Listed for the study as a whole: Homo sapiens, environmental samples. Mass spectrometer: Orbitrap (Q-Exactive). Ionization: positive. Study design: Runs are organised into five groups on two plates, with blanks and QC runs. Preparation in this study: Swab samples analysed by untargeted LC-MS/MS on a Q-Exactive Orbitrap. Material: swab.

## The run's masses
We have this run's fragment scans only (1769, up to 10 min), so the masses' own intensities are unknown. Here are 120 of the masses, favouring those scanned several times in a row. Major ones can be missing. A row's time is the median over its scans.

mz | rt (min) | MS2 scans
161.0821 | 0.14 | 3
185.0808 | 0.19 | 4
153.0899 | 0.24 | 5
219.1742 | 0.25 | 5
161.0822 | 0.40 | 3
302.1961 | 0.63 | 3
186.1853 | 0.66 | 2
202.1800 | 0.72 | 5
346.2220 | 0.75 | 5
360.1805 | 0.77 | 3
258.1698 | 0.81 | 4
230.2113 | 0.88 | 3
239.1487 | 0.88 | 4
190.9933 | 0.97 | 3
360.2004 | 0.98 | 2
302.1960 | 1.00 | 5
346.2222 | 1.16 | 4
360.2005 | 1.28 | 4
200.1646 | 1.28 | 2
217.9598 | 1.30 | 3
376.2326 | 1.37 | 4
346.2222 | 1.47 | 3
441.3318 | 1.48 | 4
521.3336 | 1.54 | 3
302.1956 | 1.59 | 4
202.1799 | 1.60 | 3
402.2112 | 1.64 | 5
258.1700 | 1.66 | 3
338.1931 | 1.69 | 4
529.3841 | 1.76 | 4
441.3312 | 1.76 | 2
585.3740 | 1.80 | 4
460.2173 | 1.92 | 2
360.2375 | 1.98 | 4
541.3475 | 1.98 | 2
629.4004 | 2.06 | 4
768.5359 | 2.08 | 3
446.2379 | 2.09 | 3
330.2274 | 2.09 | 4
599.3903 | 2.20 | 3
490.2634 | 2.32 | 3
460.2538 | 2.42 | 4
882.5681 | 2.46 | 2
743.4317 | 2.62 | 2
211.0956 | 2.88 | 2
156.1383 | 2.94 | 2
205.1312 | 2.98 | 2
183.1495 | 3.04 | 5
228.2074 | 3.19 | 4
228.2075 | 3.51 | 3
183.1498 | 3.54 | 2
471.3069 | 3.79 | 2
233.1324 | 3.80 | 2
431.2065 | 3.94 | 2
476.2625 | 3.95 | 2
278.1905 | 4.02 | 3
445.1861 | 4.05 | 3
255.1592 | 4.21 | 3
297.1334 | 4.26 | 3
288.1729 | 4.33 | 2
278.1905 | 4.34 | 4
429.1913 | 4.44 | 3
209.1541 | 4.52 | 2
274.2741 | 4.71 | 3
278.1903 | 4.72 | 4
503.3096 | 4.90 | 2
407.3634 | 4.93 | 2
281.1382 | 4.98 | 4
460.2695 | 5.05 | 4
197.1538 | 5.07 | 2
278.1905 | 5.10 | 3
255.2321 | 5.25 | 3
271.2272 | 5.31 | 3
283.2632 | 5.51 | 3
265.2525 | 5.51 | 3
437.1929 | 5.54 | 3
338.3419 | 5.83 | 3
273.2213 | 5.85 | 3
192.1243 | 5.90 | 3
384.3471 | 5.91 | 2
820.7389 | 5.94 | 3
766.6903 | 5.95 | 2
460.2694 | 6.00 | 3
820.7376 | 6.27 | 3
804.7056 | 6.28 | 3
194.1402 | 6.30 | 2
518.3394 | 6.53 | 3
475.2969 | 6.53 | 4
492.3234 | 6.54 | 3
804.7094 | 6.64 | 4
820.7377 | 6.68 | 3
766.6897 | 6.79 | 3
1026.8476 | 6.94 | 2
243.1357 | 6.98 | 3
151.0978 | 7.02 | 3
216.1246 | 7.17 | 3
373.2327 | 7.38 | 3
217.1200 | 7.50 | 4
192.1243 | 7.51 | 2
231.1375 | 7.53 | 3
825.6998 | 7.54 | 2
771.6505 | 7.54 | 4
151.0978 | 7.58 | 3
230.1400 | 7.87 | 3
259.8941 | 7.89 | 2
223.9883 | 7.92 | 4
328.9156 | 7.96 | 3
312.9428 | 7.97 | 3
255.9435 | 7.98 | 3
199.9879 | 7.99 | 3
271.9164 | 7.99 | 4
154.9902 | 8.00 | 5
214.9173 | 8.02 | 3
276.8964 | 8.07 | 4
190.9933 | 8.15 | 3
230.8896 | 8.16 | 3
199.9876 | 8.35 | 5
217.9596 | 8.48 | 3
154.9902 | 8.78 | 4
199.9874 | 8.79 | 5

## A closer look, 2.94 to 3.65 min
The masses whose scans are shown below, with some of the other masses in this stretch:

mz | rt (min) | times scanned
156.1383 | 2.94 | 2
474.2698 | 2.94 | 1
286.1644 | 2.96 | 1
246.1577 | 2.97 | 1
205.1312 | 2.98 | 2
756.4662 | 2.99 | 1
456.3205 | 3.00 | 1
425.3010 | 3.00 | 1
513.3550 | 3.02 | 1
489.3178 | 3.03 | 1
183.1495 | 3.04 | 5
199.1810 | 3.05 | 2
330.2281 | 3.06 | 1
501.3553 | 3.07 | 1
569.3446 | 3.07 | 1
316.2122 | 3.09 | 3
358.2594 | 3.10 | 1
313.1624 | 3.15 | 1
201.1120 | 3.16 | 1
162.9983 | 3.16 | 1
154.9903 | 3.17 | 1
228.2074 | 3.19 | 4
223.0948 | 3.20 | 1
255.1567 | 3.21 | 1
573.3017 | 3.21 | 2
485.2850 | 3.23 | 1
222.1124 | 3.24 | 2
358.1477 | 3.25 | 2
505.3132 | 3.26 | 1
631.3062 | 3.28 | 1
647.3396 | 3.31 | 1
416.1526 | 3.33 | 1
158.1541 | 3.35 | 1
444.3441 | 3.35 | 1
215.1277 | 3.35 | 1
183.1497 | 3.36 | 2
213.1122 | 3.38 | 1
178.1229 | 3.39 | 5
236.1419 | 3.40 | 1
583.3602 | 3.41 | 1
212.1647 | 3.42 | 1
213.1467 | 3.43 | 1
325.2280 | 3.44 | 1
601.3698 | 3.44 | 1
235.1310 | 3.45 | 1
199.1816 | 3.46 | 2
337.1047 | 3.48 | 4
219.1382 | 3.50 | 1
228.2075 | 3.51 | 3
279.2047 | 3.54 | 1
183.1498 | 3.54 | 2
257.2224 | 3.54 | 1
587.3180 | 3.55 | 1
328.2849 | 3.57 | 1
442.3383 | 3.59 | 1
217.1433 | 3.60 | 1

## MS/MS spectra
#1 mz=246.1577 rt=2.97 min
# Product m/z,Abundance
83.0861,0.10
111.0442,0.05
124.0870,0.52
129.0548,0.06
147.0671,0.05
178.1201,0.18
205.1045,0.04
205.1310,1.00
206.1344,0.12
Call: Composition C12H21N3NaO+; not identified further. This ion alone may not settle the call. Estimated probability 0.92.

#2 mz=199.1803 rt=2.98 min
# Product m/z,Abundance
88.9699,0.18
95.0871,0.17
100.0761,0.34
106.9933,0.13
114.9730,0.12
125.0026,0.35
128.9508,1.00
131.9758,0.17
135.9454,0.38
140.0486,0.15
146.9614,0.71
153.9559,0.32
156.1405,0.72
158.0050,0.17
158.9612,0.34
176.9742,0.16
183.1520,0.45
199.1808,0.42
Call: Tentative composition C11H23N2O+. This ion alone may not settle the call. Some main peaks are unassigned, so the spectrum may be mixed.

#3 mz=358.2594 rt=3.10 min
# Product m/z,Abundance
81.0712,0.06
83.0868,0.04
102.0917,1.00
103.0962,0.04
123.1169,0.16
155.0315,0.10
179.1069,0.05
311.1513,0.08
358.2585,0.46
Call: Tentative composition C19H36NO5+. A better scan would help confirm this. Estimated probability 0.79.

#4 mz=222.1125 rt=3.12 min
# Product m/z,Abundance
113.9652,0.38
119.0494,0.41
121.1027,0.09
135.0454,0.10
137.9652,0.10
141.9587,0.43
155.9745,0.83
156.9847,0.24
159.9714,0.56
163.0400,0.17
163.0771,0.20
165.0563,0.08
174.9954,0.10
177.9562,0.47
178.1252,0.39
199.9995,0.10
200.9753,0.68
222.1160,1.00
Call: Neutral losses: C3H9N to 163.0400.

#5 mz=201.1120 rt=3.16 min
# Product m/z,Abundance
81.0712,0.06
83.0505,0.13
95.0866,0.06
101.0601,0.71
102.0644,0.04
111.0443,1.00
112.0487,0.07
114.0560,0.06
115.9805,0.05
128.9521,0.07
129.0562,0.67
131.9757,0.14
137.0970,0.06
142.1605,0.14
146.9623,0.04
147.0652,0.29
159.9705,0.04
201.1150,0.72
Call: Possibly a dimer of the ion at 101.0601. Low-mass fragments fit 137.0970 C9H13O+, 101.0601 C5H9O2+, 95.0866 C7H11+.

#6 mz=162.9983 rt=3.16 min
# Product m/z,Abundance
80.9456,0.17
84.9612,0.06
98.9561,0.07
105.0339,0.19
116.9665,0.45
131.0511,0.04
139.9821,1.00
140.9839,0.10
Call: Reads as inorganic or metal-containing ion. Estimated probability 0.80.

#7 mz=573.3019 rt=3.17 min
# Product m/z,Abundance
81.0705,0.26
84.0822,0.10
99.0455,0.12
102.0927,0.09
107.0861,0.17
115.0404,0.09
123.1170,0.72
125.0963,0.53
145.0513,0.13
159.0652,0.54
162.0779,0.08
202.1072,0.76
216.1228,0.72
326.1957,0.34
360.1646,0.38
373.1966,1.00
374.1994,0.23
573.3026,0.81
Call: Low-mass fragments fit 145.0513 C7H5N4+, 107.0861 C8H11+, 81.0705 C6H9+.

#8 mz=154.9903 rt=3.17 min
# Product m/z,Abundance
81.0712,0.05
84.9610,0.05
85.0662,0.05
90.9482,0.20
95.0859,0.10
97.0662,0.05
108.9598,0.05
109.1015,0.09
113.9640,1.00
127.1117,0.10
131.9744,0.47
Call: Probably not a sample metabolite as such: iron adduct ion, FeC4H7N2O+. Estimated probability 0.92.

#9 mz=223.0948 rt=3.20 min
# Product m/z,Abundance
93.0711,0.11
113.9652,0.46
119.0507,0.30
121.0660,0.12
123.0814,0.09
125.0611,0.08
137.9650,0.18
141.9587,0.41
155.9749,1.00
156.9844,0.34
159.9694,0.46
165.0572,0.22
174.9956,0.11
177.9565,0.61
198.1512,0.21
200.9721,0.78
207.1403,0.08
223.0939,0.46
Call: C10H16NaO4+; most likely C10H16O4 as [M+Na]+. No structure assigned. Some main peaks are unassigned, so the spectrum may be mixed.

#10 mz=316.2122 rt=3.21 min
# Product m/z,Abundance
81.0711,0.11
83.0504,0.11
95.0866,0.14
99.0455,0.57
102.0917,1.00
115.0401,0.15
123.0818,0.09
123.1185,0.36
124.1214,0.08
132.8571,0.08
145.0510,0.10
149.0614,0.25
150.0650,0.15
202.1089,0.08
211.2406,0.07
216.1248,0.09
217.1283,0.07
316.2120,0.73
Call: Composition C16H30NO5+; not identified further. A better scan would help confirm this. Estimated probability 0.92.

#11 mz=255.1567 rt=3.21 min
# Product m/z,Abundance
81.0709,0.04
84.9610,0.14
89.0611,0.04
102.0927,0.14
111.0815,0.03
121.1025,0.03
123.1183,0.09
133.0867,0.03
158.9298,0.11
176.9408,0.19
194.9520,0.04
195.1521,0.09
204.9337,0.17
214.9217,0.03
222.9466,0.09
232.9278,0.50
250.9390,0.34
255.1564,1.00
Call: Reads as inorganic or metal-containing ion. Estimated probability 0.80.

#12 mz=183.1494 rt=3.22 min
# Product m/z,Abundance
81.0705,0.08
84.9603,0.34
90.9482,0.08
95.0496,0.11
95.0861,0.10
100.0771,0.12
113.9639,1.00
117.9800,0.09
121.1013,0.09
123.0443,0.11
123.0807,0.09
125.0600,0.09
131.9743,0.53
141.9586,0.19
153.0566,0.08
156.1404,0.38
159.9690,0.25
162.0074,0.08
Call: Tentative composition C10H19N2O+. A better scan would help confirm this. Some main peaks are unassigned, so the spectrum may be mixed.

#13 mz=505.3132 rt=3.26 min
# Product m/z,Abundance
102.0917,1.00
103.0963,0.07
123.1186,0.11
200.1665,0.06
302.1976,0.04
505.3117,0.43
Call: Low-mass fragments fit 102.0917 C5H12NO+. Ranked ion formulas (unconfirmed): C24H45N2O9+, score 0.08.

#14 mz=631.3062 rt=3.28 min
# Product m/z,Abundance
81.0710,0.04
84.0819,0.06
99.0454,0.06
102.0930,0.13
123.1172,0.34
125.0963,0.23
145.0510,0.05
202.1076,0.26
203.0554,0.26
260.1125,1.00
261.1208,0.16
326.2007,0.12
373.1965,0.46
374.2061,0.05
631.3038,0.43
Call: Low-mass fragments fit 84.0819 C5H10N+.

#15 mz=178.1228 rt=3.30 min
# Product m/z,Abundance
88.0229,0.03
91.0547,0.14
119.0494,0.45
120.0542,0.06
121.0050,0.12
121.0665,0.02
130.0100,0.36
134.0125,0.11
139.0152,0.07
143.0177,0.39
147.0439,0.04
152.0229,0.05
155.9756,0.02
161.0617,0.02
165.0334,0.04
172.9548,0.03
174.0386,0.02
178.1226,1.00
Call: Neutral losses: C3H9N to 119.0494. Tentative composition C11H16NO+.

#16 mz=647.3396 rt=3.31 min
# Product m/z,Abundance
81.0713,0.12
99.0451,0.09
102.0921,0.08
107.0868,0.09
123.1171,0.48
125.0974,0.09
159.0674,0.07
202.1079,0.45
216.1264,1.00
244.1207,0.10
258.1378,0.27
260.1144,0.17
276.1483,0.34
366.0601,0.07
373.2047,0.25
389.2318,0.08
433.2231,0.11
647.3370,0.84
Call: Low-mass fragments fit 102.0921 C5H12NO+, 99.0451 C5H7O2+.

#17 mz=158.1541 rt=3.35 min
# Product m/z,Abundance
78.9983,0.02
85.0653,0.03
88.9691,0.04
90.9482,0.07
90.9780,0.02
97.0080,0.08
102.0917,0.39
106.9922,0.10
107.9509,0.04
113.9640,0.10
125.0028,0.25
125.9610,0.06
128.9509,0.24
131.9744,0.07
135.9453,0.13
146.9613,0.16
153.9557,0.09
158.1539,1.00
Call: Neutral losses: C4H8 to 102.0917. Tentative composition C9H20NO+.

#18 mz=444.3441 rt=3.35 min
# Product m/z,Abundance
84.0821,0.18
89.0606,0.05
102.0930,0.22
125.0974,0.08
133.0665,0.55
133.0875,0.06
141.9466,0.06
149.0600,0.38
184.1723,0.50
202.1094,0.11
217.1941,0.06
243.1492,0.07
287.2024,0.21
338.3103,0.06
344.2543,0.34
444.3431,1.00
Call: Low-mass fragments fit 125.0974 C8H13O+, 89.0606 C4H9O2+.

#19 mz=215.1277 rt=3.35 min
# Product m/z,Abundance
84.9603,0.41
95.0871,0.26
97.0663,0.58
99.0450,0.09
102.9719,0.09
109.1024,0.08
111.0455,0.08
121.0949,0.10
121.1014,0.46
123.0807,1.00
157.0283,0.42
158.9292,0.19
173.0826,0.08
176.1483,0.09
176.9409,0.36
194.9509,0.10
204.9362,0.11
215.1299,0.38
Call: Composition C11H19O4+; not identified further. A better scan would help confirm this. Some main peaks are unassigned, so the spectrum may be mixed.

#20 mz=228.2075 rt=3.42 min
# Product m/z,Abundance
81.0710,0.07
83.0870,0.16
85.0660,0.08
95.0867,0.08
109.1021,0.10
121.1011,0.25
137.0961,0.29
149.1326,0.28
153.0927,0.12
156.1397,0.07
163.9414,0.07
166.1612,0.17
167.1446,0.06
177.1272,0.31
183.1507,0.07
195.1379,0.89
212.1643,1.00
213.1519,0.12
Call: Tentative composition C12H26N3O+. The call may need more than this one scan. Some main peaks are unassigned, so the spectrum may be mixed.

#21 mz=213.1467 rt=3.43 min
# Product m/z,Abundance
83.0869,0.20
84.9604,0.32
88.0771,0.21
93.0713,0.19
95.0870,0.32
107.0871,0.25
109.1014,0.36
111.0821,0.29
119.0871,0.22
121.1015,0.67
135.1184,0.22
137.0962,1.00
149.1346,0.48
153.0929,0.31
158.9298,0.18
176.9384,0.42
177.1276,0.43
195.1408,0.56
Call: No annotation.

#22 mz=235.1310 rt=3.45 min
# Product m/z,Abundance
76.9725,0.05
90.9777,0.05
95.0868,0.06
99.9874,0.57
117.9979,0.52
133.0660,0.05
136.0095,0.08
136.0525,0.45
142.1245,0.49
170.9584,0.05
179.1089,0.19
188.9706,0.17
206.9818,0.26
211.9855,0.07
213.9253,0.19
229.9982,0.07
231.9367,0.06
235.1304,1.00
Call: Unassigned.

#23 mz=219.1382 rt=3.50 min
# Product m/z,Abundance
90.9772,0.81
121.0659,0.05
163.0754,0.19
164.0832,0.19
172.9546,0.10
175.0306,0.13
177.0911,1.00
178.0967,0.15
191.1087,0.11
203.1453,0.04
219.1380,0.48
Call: Neutral losses: C2H4 to 191.1087, C3H6 to 177.0911, C4H8 to 163.0754. Assigned product ions: 177.0911 C11H13O2+, 163.0754 C10H11O2+, 121.0659 C8H9O+. C14H19O2+; most likely C14H18O2 as [M+H]+. No structure assigned. Estimated probability 0.71.
Chance of each structure for C14H18O2 [M+H]+:
- 2,2,7,7-tetramethyl-3,6-dihydrofuro[3,2-g][1]benzofuran, CC1(C)Cc2ccc3c(c2O1)OC(C)(C)C3 (22%)
- 2,2-dimethyl-7-(2-methylprop-2-enoxy)-3H-1-benzofuran, C=C(C)COc1cccc2c1OC(C)(C)C2 (16%)
- 3,8-dimethyl-2,3,4,7,8,9-hexahydropyrano[2,3-g]chromene, CC1COc2cc3c(cc2C1)OCC(C)C3 (6%)
- something else (56%)

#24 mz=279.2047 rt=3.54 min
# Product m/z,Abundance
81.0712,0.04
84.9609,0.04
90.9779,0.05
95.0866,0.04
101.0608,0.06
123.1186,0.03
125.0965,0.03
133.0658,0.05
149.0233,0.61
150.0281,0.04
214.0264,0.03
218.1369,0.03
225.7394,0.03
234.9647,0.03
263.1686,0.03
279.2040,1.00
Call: Composition C14H28N2NaO2+; not identified further. This ion alone may not settle the call.

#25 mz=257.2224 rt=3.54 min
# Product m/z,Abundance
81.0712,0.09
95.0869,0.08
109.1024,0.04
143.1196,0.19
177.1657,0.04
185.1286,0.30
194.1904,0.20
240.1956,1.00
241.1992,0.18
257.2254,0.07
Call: Composition C14H29N2O2+; not identified further. Estimated probability 0.97.
Chance of each structure:
- 13-cyanotridecanoic acid, N#CCCCCCCCCCCCCC(=O)O as [M+NH4]+ (18%)
- tetradecanediamide, NC(=O)CCCCCCCCCCCCC(N)=O as [M+H]+ (7%)
- something else (75%)

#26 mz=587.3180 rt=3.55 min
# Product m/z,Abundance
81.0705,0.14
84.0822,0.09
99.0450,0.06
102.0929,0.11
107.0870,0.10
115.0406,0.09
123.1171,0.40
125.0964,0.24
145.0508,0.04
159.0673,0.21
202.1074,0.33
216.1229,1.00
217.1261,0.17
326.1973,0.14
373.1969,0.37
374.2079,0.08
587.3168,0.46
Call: Low-mass fragments fit 99.0450 C5H7O2+, 81.0705 C6H9+.

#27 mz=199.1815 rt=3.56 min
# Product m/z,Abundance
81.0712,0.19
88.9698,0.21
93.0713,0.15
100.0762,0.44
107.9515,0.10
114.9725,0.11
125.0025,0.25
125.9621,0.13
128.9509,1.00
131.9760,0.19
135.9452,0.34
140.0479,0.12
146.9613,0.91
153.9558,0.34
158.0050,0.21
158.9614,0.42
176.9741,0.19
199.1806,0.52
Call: Tentative composition C11H23N2O+. The call may need more than this one scan. Some main peaks are unassigned, so the spectrum may be mixed.

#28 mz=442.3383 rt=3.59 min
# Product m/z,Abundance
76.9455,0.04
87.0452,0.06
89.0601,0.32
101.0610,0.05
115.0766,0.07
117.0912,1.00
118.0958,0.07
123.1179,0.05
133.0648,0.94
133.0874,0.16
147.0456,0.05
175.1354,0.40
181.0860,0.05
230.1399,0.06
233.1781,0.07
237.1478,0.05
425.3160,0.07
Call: Composition C21H48NO8+; not identified further. This ion alone may not settle the call. Estimated probability 0.94.

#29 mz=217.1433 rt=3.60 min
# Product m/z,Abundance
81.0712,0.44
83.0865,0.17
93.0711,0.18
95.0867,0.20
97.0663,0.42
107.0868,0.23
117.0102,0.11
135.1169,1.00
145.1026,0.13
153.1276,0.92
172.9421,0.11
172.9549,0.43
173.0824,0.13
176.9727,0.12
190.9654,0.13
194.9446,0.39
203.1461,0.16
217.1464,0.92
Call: Neutral losses: CH2O2 + H2O to 153.1276. [M+H]+ of C11H20O4, probably Undecanedioic acid, O=C(O)CCCCCCCCCC(=O)O. Estimated probability 0.84. Class: Fatty Acyls.
Chance of each structure for C11H20O4 [M+H]+:
- Undecanedioic acid, O=C(O)CCCCCCCCCC(=O)O (84%)
- something else (16%)

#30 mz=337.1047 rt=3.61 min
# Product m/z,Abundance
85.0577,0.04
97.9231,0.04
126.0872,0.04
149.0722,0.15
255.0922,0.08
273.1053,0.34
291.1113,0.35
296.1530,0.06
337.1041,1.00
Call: Tentative composition C16H13N6O3+. A better scan would help confirm this.

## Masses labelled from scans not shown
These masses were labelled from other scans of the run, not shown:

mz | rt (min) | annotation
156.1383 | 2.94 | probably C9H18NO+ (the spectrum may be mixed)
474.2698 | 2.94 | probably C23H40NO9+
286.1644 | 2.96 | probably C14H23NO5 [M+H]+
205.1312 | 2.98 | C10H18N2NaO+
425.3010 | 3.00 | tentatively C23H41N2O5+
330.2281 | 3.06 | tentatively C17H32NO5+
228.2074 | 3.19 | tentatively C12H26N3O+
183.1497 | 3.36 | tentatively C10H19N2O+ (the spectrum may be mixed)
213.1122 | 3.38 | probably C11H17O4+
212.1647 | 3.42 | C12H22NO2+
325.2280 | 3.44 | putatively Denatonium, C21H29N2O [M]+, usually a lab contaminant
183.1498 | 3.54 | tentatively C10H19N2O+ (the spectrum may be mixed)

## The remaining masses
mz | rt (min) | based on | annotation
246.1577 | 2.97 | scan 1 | probably C12H21N3NaO+
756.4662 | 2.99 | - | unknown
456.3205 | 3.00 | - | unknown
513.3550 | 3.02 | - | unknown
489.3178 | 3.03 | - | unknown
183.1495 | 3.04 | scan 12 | tentatively C10H19N2O+ (the spectrum may be mixed)
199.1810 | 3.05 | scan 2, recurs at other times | tentatively C11H23N2O+ (the spectrum may be mixed) (perhaps background, or a peak's tail)
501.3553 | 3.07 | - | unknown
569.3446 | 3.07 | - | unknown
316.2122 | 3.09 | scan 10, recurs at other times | probably C16H30NO5+ (perhaps background, or a peak's tail)
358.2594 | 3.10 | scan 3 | tentatively C19H36NO5+
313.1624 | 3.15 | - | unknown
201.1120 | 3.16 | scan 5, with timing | probably [M+H]+ of the molecule that gives 223.0948 (C10H16O4)
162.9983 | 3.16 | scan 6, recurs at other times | probably an inorganic or metal-containing ion (perhaps background, or a peak's tail)
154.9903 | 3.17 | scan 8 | probably an iron adduct ion
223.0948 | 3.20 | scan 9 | probably C10H16O4 [M+Na]+ (the spectrum may be mixed)
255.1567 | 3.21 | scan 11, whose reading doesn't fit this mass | unknown
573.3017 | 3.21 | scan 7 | unknown
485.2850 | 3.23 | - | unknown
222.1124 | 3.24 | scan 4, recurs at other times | unknown (perhaps background, or a peak's tail)
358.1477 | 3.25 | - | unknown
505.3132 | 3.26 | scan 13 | unknown
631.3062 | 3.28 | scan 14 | unknown
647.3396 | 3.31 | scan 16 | unknown
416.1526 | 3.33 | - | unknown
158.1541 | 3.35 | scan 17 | tentatively C9H20NO+
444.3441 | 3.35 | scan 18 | unknown
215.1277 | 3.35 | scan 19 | probably C11H19O4+ (the spectrum may be mixed)
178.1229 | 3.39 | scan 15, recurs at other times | tentatively C11H16NO+ (perhaps background, or a peak's tail)
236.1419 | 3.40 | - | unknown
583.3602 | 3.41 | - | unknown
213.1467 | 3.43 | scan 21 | unknown
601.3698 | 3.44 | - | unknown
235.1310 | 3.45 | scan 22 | unknown
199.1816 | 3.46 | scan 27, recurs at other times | tentatively C11H23N2O+ (the spectrum may be mixed) (perhaps background, or a peak's tail)
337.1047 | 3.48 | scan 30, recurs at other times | tentatively C16H13N6O3+ (perhaps background, or a peak's tail)
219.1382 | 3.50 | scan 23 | probably C14H18O2 [M+H]+
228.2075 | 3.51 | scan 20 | tentatively C12H26N3O+ (the spectrum may be mixed)
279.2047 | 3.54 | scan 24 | probably C14H28N2NaO2+
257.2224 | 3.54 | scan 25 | C14H29N2O2+
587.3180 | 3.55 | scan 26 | unknown
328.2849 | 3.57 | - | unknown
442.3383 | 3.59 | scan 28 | probably C21H48NO8+
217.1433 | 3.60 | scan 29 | likely Undecanedioic acid, C11H20O4 [M+H]+

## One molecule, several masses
- At 3.20 min, 2 masses probably come from one molecule, C10H16O4: 223.0948 [M+Na]+ and 201.1120 [M+H]+.